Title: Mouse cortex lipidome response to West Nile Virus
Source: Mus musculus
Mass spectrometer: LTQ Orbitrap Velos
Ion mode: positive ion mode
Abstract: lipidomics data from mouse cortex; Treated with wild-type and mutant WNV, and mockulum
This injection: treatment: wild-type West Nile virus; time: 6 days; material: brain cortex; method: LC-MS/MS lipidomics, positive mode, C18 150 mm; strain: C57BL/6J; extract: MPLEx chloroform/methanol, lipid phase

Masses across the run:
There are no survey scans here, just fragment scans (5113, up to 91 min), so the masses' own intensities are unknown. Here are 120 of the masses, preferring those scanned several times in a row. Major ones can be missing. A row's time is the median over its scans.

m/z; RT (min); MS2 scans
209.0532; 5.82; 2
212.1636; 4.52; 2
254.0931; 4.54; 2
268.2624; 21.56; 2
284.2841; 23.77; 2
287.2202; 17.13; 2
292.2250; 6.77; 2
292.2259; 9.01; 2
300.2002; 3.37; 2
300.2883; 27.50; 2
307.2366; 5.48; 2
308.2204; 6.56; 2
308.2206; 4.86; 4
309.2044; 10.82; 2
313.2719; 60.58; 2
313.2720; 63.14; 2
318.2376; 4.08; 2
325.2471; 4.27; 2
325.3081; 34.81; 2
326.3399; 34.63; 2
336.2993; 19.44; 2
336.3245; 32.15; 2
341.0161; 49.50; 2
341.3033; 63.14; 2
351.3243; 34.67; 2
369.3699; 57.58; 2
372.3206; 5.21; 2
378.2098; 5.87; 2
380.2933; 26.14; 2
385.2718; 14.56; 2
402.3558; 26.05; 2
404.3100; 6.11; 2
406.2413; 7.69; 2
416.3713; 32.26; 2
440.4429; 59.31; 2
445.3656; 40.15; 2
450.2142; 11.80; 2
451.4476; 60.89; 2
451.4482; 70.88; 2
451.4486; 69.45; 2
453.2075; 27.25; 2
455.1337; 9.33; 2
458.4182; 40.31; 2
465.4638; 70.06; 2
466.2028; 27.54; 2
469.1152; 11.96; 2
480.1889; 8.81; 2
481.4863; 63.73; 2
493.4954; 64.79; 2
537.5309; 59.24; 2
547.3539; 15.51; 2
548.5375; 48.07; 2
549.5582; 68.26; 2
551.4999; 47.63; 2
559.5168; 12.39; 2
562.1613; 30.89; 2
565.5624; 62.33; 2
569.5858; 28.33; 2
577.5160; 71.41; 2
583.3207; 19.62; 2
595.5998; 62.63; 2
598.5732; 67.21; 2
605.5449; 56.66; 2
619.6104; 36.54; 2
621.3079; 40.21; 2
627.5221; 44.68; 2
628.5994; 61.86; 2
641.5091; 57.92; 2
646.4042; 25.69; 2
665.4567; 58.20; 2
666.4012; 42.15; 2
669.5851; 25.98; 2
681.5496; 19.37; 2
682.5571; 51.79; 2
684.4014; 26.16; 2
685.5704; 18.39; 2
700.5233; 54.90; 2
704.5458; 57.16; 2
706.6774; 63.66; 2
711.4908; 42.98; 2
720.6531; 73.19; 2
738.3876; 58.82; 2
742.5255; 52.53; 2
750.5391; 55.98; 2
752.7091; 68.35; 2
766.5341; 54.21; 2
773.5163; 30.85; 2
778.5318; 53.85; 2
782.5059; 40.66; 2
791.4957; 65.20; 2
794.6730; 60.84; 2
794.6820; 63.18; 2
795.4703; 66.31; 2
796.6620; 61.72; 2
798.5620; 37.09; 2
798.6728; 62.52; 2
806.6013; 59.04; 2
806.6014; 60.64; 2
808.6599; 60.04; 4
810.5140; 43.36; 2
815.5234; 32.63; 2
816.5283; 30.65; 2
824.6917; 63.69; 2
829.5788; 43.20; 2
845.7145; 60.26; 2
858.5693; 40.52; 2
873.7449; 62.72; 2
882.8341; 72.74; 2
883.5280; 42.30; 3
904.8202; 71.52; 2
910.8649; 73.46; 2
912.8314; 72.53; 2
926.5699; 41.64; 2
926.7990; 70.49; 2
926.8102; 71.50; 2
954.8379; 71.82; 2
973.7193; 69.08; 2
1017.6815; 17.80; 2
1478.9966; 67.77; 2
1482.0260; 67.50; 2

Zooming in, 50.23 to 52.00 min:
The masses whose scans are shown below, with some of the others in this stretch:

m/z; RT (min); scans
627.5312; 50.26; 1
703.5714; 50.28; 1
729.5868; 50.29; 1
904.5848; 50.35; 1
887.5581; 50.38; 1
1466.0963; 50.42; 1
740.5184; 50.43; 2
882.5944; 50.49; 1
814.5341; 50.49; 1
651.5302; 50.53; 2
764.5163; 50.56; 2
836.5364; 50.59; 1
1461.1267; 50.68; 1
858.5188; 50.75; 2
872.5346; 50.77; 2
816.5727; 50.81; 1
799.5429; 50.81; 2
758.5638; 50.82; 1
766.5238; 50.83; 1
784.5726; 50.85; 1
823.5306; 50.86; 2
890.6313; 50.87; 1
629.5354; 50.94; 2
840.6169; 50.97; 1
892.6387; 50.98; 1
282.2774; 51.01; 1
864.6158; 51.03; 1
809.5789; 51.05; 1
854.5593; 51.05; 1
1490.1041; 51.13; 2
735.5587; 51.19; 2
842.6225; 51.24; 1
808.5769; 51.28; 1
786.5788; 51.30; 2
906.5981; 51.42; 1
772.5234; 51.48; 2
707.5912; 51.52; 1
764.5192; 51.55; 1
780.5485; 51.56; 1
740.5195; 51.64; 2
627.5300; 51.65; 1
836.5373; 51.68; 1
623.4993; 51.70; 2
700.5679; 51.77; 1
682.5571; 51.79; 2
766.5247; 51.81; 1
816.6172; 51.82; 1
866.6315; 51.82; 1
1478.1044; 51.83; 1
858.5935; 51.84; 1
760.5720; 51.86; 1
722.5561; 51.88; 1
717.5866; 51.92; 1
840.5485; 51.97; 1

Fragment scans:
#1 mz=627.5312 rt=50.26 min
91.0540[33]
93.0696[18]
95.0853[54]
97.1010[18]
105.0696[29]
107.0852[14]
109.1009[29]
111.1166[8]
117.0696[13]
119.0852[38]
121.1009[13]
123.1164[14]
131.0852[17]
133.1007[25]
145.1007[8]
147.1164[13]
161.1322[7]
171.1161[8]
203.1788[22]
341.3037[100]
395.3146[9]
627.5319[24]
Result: Best ion formula, uncertain: C41H71O4+.
Peak formulas, by exact mass:
- 91.0540: C7H7+
- 93.0696: C7H9+
- 95.0853: C7H11+
- 97.1010: C7H13+
- 105.0696: C8H9+
- 107.0852: C8H11+
- 109.1009: C8H13+
- 111.1166: C8H15+
- 117.0696: C9H9+
- 119.0852: C9H11+
- 121.1009: C9H13+
- 123.1164: C9H15+
- 131.0852: C10H11+
- 133.1007: C10H13+
- 145.1007: C11H13+
- 147.1164: C11H15+
- 161.1322: C12H17+
- 171.1161: C13H15+
- 203.1788: C15H23+
- 341.3037: C21H41O3+
- 395.3146: C24H43O4+
- 627.5319: C41H71O4+ precursor

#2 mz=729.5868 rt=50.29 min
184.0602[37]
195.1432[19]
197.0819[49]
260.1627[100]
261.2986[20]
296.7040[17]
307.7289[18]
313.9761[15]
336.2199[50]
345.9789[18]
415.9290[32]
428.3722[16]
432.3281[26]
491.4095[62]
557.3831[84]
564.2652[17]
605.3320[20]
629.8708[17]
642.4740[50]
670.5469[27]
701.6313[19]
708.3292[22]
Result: Best ion formula, uncertain: C41H82N2O6P+. This scan alone may not settle the call.

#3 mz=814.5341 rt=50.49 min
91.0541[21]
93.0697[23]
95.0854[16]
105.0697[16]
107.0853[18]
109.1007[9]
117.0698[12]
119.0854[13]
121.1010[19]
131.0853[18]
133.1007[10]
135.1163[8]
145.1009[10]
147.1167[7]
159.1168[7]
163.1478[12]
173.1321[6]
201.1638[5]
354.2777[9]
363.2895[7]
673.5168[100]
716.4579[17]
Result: PE 42:9, C47H76NO8P, [M+H]+; phosphatidylethanolamine by its class-specific fragments.
Peak formulas, by exact mass:
- 91.0541: C7H7+
- 93.0697: C7H9+
- 95.0854: C7H11+
- 105.0697: C8H9+
- 107.0853: C8H11+
- 109.1007: C8H13+
- 117.0698: C9H9+
- 119.0854: C9H11+
- 121.1010: C9H13+
- 131.0853: C10H11+
- 133.1007: C10H13+
- 135.1163: C10H15+
- 145.1009: C11H13+
- 147.1167: C11H15+
- 159.1168: C12H15+
- 163.1478: C12H19+
- 173.1321: C13H17+
- 201.1638: C15H21+
- 354.2777: C24H36NO+
- 363.2895: C23H39O3+
- 673.5168: C45H69O4+
- 716.4579: C45H65O5P+•

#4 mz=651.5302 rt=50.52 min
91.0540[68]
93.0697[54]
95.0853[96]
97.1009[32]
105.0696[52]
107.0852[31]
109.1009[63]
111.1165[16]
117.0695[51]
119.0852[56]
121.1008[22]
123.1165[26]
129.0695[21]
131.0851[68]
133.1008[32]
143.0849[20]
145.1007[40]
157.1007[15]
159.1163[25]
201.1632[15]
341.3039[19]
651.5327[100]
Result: Likely formula C43H72O5 ([M+H-H2O]+, ion C43H71O4+). Confidence 0.95. Class: Glycerolipids.
Peak formulas, by exact mass:
- 91.0540: C7H7+
- 93.0697: C7H9+
- 95.0853: C7H11+
- 97.1009: C7H13+
- 105.0696: C8H9+
- 107.0852: C8H11+
- 109.1009: C8H13+
- 111.1165: C8H15+
- 117.0695: C9H9+
- 119.0852: C9H11+
- 121.1008: C9H13+
- 123.1165: C9H15+
- 129.0695: C10H9+
- 131.0851: C10H11+
- 133.1008: C10H13+
- 143.0849: C11H11+
- 145.1007: C11H13+
- 157.1007: C12H13+
- 159.1163: C12H15+
- 201.1632: C15H21+
- 341.3039: C21H41O3+
- 651.5327: C43H71O4+ precursor

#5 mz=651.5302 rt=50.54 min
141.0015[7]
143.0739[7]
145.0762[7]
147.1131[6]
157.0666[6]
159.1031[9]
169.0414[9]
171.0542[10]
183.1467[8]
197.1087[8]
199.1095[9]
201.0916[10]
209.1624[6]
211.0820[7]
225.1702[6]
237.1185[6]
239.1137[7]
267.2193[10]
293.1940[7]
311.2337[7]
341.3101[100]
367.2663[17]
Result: Composition C43H71O4+; not identified further. This scan alone may not settle the call. Some main peaks are unassigned, so the spectrum may be mixed.

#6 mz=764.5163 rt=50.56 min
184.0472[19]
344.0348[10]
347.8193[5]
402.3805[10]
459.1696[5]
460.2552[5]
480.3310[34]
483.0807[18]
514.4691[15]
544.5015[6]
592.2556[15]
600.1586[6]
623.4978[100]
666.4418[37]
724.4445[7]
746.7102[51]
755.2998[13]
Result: Lipid: PE 38:6 (C43H74NO8P, [M+H]+). Only the total of carbons and double bonds is known.
Peak formulas, by exact mass:
- 666.4418: C41H63O5P+•

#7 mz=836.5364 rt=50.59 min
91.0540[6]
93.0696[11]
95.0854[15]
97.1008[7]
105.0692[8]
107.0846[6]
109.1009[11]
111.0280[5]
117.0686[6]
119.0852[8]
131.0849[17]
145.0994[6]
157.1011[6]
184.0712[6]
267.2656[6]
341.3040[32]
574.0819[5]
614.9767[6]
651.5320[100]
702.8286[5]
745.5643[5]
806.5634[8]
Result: Level 3: PS 40:6 | C46H78NO10P | [M+H]+.
Peak formulas, by exact mass:
- 91.0540: C7H7+
- 93.0696: C7H9+
- 95.0854: C7H11+
- 97.1008: C7H13+
- 105.0692: C8H9+
- 107.0846: C8H11+
- 109.1009: C8H13+
- 111.0280: C2H7O5+
- 119.0852: C9H11+
- 131.0849: C10H11+
- 157.1011: C12H13+
- 341.3040: C21H41O3+

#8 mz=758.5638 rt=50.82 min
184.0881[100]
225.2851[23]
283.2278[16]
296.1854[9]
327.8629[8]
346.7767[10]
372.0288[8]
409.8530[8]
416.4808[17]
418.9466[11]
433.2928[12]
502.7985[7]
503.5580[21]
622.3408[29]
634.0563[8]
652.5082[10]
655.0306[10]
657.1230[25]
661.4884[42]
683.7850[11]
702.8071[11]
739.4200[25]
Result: Best ion formula, uncertain: C42H81NO8P+.

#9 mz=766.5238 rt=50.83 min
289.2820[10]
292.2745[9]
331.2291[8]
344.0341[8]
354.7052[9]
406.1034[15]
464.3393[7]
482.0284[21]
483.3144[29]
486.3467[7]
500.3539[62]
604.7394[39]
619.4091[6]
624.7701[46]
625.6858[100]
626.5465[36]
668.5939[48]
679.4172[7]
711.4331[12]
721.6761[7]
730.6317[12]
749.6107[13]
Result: Best ion formula, uncertain: C43H75NO8P+. What was isolated is the M+2 isotope of that ion.

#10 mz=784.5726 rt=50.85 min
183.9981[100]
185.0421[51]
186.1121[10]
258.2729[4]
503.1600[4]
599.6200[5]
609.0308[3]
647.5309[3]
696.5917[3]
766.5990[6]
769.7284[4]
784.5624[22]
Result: Best ion formula, uncertain: C44H81NO8P+. What was isolated is the M+2 isotope of that ion.

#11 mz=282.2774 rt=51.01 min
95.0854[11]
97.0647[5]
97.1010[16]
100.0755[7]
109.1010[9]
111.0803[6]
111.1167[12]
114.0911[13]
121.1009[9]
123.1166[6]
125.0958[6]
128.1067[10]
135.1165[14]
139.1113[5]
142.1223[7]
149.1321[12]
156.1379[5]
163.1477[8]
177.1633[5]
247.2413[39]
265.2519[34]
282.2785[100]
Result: A weak lead: FA 18:1 amide, C18H35NO, [M+H]+. Confidence 0.50.
Peak formulas, by exact mass:
- 95.0854: C7H11+
- 97.0647: C6H9O+
- 97.1010: C7H13+
- 100.0755: C5H10NO+
- 109.1010: C8H13+
- 111.0803: C7H11O+
- 111.1167: C8H15+
- 114.0911: C6H12NO+
- 121.1009: C9H13+
- 123.1166: C9H15+
- 125.0958: C8H13O+
- 128.1067: C7H14NO+
- 135.1165: C10H15+
- 139.1113: C9H15O+
- 142.1223: C8H16NO+
- 149.1321: C11H17+
- 156.1379: C9H18NO+
- 247.2413: C18H31+ (H2O + NH3 lost)
- 265.2519: C18H33O+ (NH3 lost)
- 282.2785: C18H36NO+ precursor

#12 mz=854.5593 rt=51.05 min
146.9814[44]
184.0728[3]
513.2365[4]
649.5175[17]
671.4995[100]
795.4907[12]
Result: Likely formula C48H82NO8P ([M+Na]+, ion C48H82NNaO8P+). Confidence 0.87.
Peak formulas, by exact mass:
- 146.9814: C2H5NaO4P+
- 795.4907: C45H73NaO8P+ (C3H9N lost)

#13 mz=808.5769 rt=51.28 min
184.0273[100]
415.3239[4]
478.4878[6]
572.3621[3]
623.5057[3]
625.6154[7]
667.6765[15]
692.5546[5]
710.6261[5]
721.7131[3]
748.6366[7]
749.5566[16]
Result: Best ion formula, uncertain: C46H83NO8P+. This scan alone may not settle the call. Confidence 0.62.
Peak formulas, by exact mass:
- 184.0273: C8H9O3P+•

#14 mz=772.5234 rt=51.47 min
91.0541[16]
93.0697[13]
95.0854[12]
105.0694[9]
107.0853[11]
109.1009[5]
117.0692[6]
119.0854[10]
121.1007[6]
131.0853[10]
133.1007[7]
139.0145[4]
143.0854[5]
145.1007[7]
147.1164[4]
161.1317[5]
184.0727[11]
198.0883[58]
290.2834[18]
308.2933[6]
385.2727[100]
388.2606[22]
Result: Likely formula C45H74NO7P ([M+H]+, ion C45H75NO7P+). Confidence 0.95. Class: Glycerophospholipids.
Peak formulas, by exact mass:
- 91.0541: C7H7+
- 93.0697: C7H9+
- 95.0854: C7H11+
- 105.0694: C8H9+
- 107.0853: C8H11+
- 109.1009: C8H13+
- 117.0692: C9H9+
- 119.0854: C9H11+
- 121.1007: C9H13+
- 131.0853: C10H11+
- 133.1007: C10H13+
- 139.0145: C3H8O4P+
- 143.0854: C11H11+
- 145.1007: C11H13+
- 147.1164: C11H15+
- 161.1317: C12H17+
- 184.0727: C5H15NO4P+
- 198.0883: C6H17NO4P+
- 290.2834: C20H36N+
- 308.2933: C20H38NO+
- 385.2727: C25H37O3+
- 388.2606: C20H39NO4P+

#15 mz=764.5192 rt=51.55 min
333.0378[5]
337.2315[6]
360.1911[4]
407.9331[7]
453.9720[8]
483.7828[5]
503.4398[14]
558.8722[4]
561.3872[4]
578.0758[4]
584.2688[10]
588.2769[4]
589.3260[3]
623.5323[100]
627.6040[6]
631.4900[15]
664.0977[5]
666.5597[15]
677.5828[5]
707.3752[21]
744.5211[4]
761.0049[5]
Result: Best ion formula, uncertain: C43H75NO8P+. Confidence 0.74. Class: Glycerophospholipids.
Peak formulas, by exact mass:
- 360.1911: C17H31NO5P+

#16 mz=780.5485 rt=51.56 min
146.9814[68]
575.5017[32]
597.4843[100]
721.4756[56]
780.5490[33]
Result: Likely formula C42H80NO8P ([M+Na]+, ion C42H80NNaO8P+). Confidence 0.83. Class: Glycerophospholipids.
Peak formulas, by exact mass:
- 146.9814: C2H5NaO4P+
- 721.4756: C39H71NaO8P+ (C3H9N lost)
- 780.5490: C42H80NNaO8P+ precursor

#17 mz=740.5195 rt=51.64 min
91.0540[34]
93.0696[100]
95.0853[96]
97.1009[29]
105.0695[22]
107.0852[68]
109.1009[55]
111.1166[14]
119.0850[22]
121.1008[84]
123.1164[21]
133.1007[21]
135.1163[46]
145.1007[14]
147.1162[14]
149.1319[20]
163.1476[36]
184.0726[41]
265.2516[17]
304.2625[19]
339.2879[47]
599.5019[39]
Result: Composition C41H75NO8P+; not identified further. Confidence 0.98. Class: Glycerophospholipids.
Peak formulas, by exact mass:
- 91.0540: C7H7+
- 93.0696: C7H9+
- 95.0853: C7H11+
- 97.1009: C7H13+
- 105.0695: C8H9+
- 107.0852: C8H11+
- 109.1009: C8H13+
- 111.1166: C8H15+
- 119.0850: C9H11+
- 121.1008: C9H13+
- 123.1164: C9H15+
- 133.1007: C10H13+
- 135.1163: C10H15+
- 145.1007: C11H13+
- 147.1162: C11H15+
- 149.1319: C11H17+
- 163.1476: C12H19+
- 184.0726: C5H15NO4P+
- 265.2516: C18H33O+
- 304.2625: C20H34NO+
- 339.2879: C21H39O3+
- 599.5019: C39H67O4+

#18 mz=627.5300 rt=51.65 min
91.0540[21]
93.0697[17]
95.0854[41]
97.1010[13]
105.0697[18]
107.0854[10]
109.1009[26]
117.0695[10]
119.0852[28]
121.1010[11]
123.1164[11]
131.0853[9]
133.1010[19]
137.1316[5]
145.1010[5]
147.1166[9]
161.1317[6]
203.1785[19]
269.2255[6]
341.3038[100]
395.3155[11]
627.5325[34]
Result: Best ion formula, uncertain: C41H71O4+.
Peak formulas, by exact mass:
- 91.0540: C7H7+
- 93.0697: C7H9+
- 95.0854: C7H11+
- 97.1010: C7H13+
- 105.0697: C8H9+
- 107.0854: C8H11+
- 109.1009: C8H13+
- 117.0695: C9H9+
- 119.0852: C9H11+
- 121.1010: C9H13+
- 123.1164: C9H15+
- 131.0853: C10H11+
- 133.1010: C10H13+
- 137.1316: C10H17+
- 145.1010: C11H13+
- 147.1166: C11H15+
- 161.1317: C12H17+
- 203.1785: C15H23+
- 269.2255: C20H29+
- 341.3038: C21H41O3+
- 395.3155: C24H43O4+
- 627.5325: C41H71O4+ precursor

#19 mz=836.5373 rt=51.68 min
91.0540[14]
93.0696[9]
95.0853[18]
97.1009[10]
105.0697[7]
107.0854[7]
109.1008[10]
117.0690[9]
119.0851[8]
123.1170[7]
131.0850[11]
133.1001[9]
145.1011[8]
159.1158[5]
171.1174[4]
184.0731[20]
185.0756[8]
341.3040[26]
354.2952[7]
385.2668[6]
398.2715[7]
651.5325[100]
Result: [M+H]+ of PS 40:6, C46H78NO10P (rule-based lipid annotation).
Peak formulas, by exact mass:
- 91.0540: C7H7+
- 93.0696: C7H9+
- 95.0853: C7H11+
- 97.1009: C7H13+
- 105.0697: C8H9+
- 107.0854: C8H11+
- 109.1008: C8H13+
- 117.0690: C9H9+
- 119.0851: C9H11+
- 123.1170: C9H15+
- 131.0850: C10H11+
- 133.1001: C10H13+
- 145.1011: C11H13+
- 159.1158: C12H15+
- 341.3040: C21H41O3+

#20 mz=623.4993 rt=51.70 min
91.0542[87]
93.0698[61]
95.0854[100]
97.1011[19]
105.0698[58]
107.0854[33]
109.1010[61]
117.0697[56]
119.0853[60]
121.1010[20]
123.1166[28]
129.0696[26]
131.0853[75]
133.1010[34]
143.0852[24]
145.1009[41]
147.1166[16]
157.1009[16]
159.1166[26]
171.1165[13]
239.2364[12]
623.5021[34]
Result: Likely formula C41H68O5 ([M+H-H2O]+, ion C41H67O4+). Confidence 0.96. Class: Glycerolipids.
Peak formulas, by exact mass:
- 91.0542: C7H7+
- 93.0698: C7H9+
- 95.0854: C7H11+
- 97.1011: C7H13+
- 105.0698: C8H9+
- 107.0854: C8H11+
- 109.1010: C8H13+
- 117.0697: C9H9+
- 119.0853: C9H11+
- 121.1010: C9H13+
- 123.1166: C9H15+
- 129.0696: C10H9+
- 131.0853: C10H11+
- 133.1010: C10H13+
- 143.0852: C11H11+
- 145.1009: C11H13+
- 147.1166: C11H15+
- 157.1009: C12H13+
- 159.1166: C12H15+
- 171.1165: C13H15+
- 239.2364: C16H31O+
- 623.5021: C41H67O4+ precursor

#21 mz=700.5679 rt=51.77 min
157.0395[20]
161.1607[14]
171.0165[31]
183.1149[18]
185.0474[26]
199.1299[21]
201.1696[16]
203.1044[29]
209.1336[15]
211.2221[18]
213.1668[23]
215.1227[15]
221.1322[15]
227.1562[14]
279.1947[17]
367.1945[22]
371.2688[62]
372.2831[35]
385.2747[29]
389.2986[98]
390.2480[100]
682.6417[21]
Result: Composition C40H78NO8+; not identified further. This scan alone may not settle the call.

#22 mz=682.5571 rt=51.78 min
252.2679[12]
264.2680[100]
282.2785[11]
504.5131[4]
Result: Likely formula C40H77NO8 ([M+H-H2O]+, ion C40H76NO7+). Confidence 0.99.
Peak formulas, by exact mass:
- 252.2679: C17H34N+
- 264.2680: C18H34N+
- 282.2785: C18H36NO+
- 504.5131: C34H66NO+

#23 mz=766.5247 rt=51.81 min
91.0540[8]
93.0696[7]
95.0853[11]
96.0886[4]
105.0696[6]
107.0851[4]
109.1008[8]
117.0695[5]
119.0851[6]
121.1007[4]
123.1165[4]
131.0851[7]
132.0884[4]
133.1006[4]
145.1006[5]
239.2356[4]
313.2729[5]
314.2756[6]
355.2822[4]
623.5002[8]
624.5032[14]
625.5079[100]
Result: Best ion formula, uncertain: C43H75NO8P+. What was isolated is the M+2 isotope of that ion. Confidence 0.54.

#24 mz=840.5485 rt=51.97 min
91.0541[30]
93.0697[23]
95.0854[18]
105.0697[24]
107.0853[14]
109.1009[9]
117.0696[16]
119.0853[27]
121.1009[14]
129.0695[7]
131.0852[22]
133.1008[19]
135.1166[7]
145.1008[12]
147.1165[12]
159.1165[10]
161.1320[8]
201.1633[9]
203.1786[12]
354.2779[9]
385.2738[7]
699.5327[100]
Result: PE 44:10, C49H78NO8P, [M+H]+; phosphatidylethanolamine by its class-specific fragments.
Peak formulas, by exact mass:
- 91.0541: C7H7+
- 93.0697: C7H9+
- 95.0854: C7H11+
- 105.0697: C8H9+
- 107.0853: C8H11+
- 109.1009: C8H13+
- 117.0696: C9H9+
- 119.0853: C9H11+
- 121.1009: C9H13+
- 129.0695: C10H9+
- 131.0852: C10H11+
- 133.1008: C10H13+
- 135.1166: C10H15+
- 145.1008: C11H13+
- 147.1165: C11H15+
- 159.1165: C12H15+
- 161.1320: C12H17+
- 201.1633: C15H21+
- 203.1786: C15H23+
- 354.2779: C24H36NO+
- 385.2738: C25H37O3+
- 699.5327: C47H71O4+

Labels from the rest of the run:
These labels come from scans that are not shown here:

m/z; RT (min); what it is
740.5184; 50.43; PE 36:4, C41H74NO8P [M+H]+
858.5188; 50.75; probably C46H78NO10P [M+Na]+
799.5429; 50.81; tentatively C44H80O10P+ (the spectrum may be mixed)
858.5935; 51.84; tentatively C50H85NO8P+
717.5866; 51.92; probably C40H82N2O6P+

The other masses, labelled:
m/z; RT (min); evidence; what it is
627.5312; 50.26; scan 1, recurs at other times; tentatively C41H71O4+ (perhaps background, or a peak's tail)
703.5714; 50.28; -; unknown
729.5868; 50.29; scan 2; tentatively C41H82N2O6P+
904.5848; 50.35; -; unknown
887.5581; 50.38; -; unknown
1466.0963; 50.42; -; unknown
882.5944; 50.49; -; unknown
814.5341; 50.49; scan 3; PE 42:9, C47H76NO8P [M+H]+
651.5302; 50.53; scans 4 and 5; probably C43H72O5 [M+H-H2O]+
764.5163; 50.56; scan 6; PE 38:6, C43H74NO8P [M+H]+
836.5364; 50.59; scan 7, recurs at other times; PS 40:6, C46H78NO10P [M+H]+ (perhaps background, or a peak's tail)
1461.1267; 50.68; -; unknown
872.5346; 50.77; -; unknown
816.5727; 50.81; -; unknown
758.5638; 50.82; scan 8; tentatively C42H81NO8P+
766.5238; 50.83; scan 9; perhaps an isotope peak of C43H75NO8P+
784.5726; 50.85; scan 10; perhaps an isotope peak of C44H81NO8P+
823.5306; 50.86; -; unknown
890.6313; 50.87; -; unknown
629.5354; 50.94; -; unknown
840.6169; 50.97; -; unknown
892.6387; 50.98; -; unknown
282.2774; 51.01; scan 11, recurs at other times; tentatively FA 18:1 amide, C18H35NO [M+H]+, usually a lab contaminant (perhaps background, or a peak's tail)
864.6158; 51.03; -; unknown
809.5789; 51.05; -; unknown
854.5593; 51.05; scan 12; probably C48H82NO8P [M+Na]+
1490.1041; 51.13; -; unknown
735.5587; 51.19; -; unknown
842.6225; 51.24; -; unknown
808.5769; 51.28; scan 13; tentatively C46H83NO8P+
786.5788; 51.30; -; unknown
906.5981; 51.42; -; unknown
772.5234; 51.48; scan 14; probably C45H74NO7P [M+H]+
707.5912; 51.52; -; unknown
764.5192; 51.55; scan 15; tentatively C43H75NO8P+
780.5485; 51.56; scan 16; probably C42H80NO8P [M+Na]+
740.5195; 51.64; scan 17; C41H75NO8P+
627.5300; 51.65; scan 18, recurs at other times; tentatively C41H71O4+ (perhaps background, or a peak's tail)
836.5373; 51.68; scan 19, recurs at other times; PS 40:6, C46H78NO10P [M+H]+ (perhaps background, or a peak's tail)
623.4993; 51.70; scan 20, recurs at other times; probably C41H68O5 [M+H-H2O]+ (perhaps background, or a peak's tail)
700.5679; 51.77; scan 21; probably C40H78NO8+
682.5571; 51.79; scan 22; probably C40H77NO8 [M+H-H2O]+
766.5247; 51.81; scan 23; perhaps an isotope peak of C43H75NO8P+
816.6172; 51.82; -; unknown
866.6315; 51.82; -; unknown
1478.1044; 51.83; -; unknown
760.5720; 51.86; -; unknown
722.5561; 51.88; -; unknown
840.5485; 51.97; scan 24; PE 44:10, C49H78NO8P [M+H]+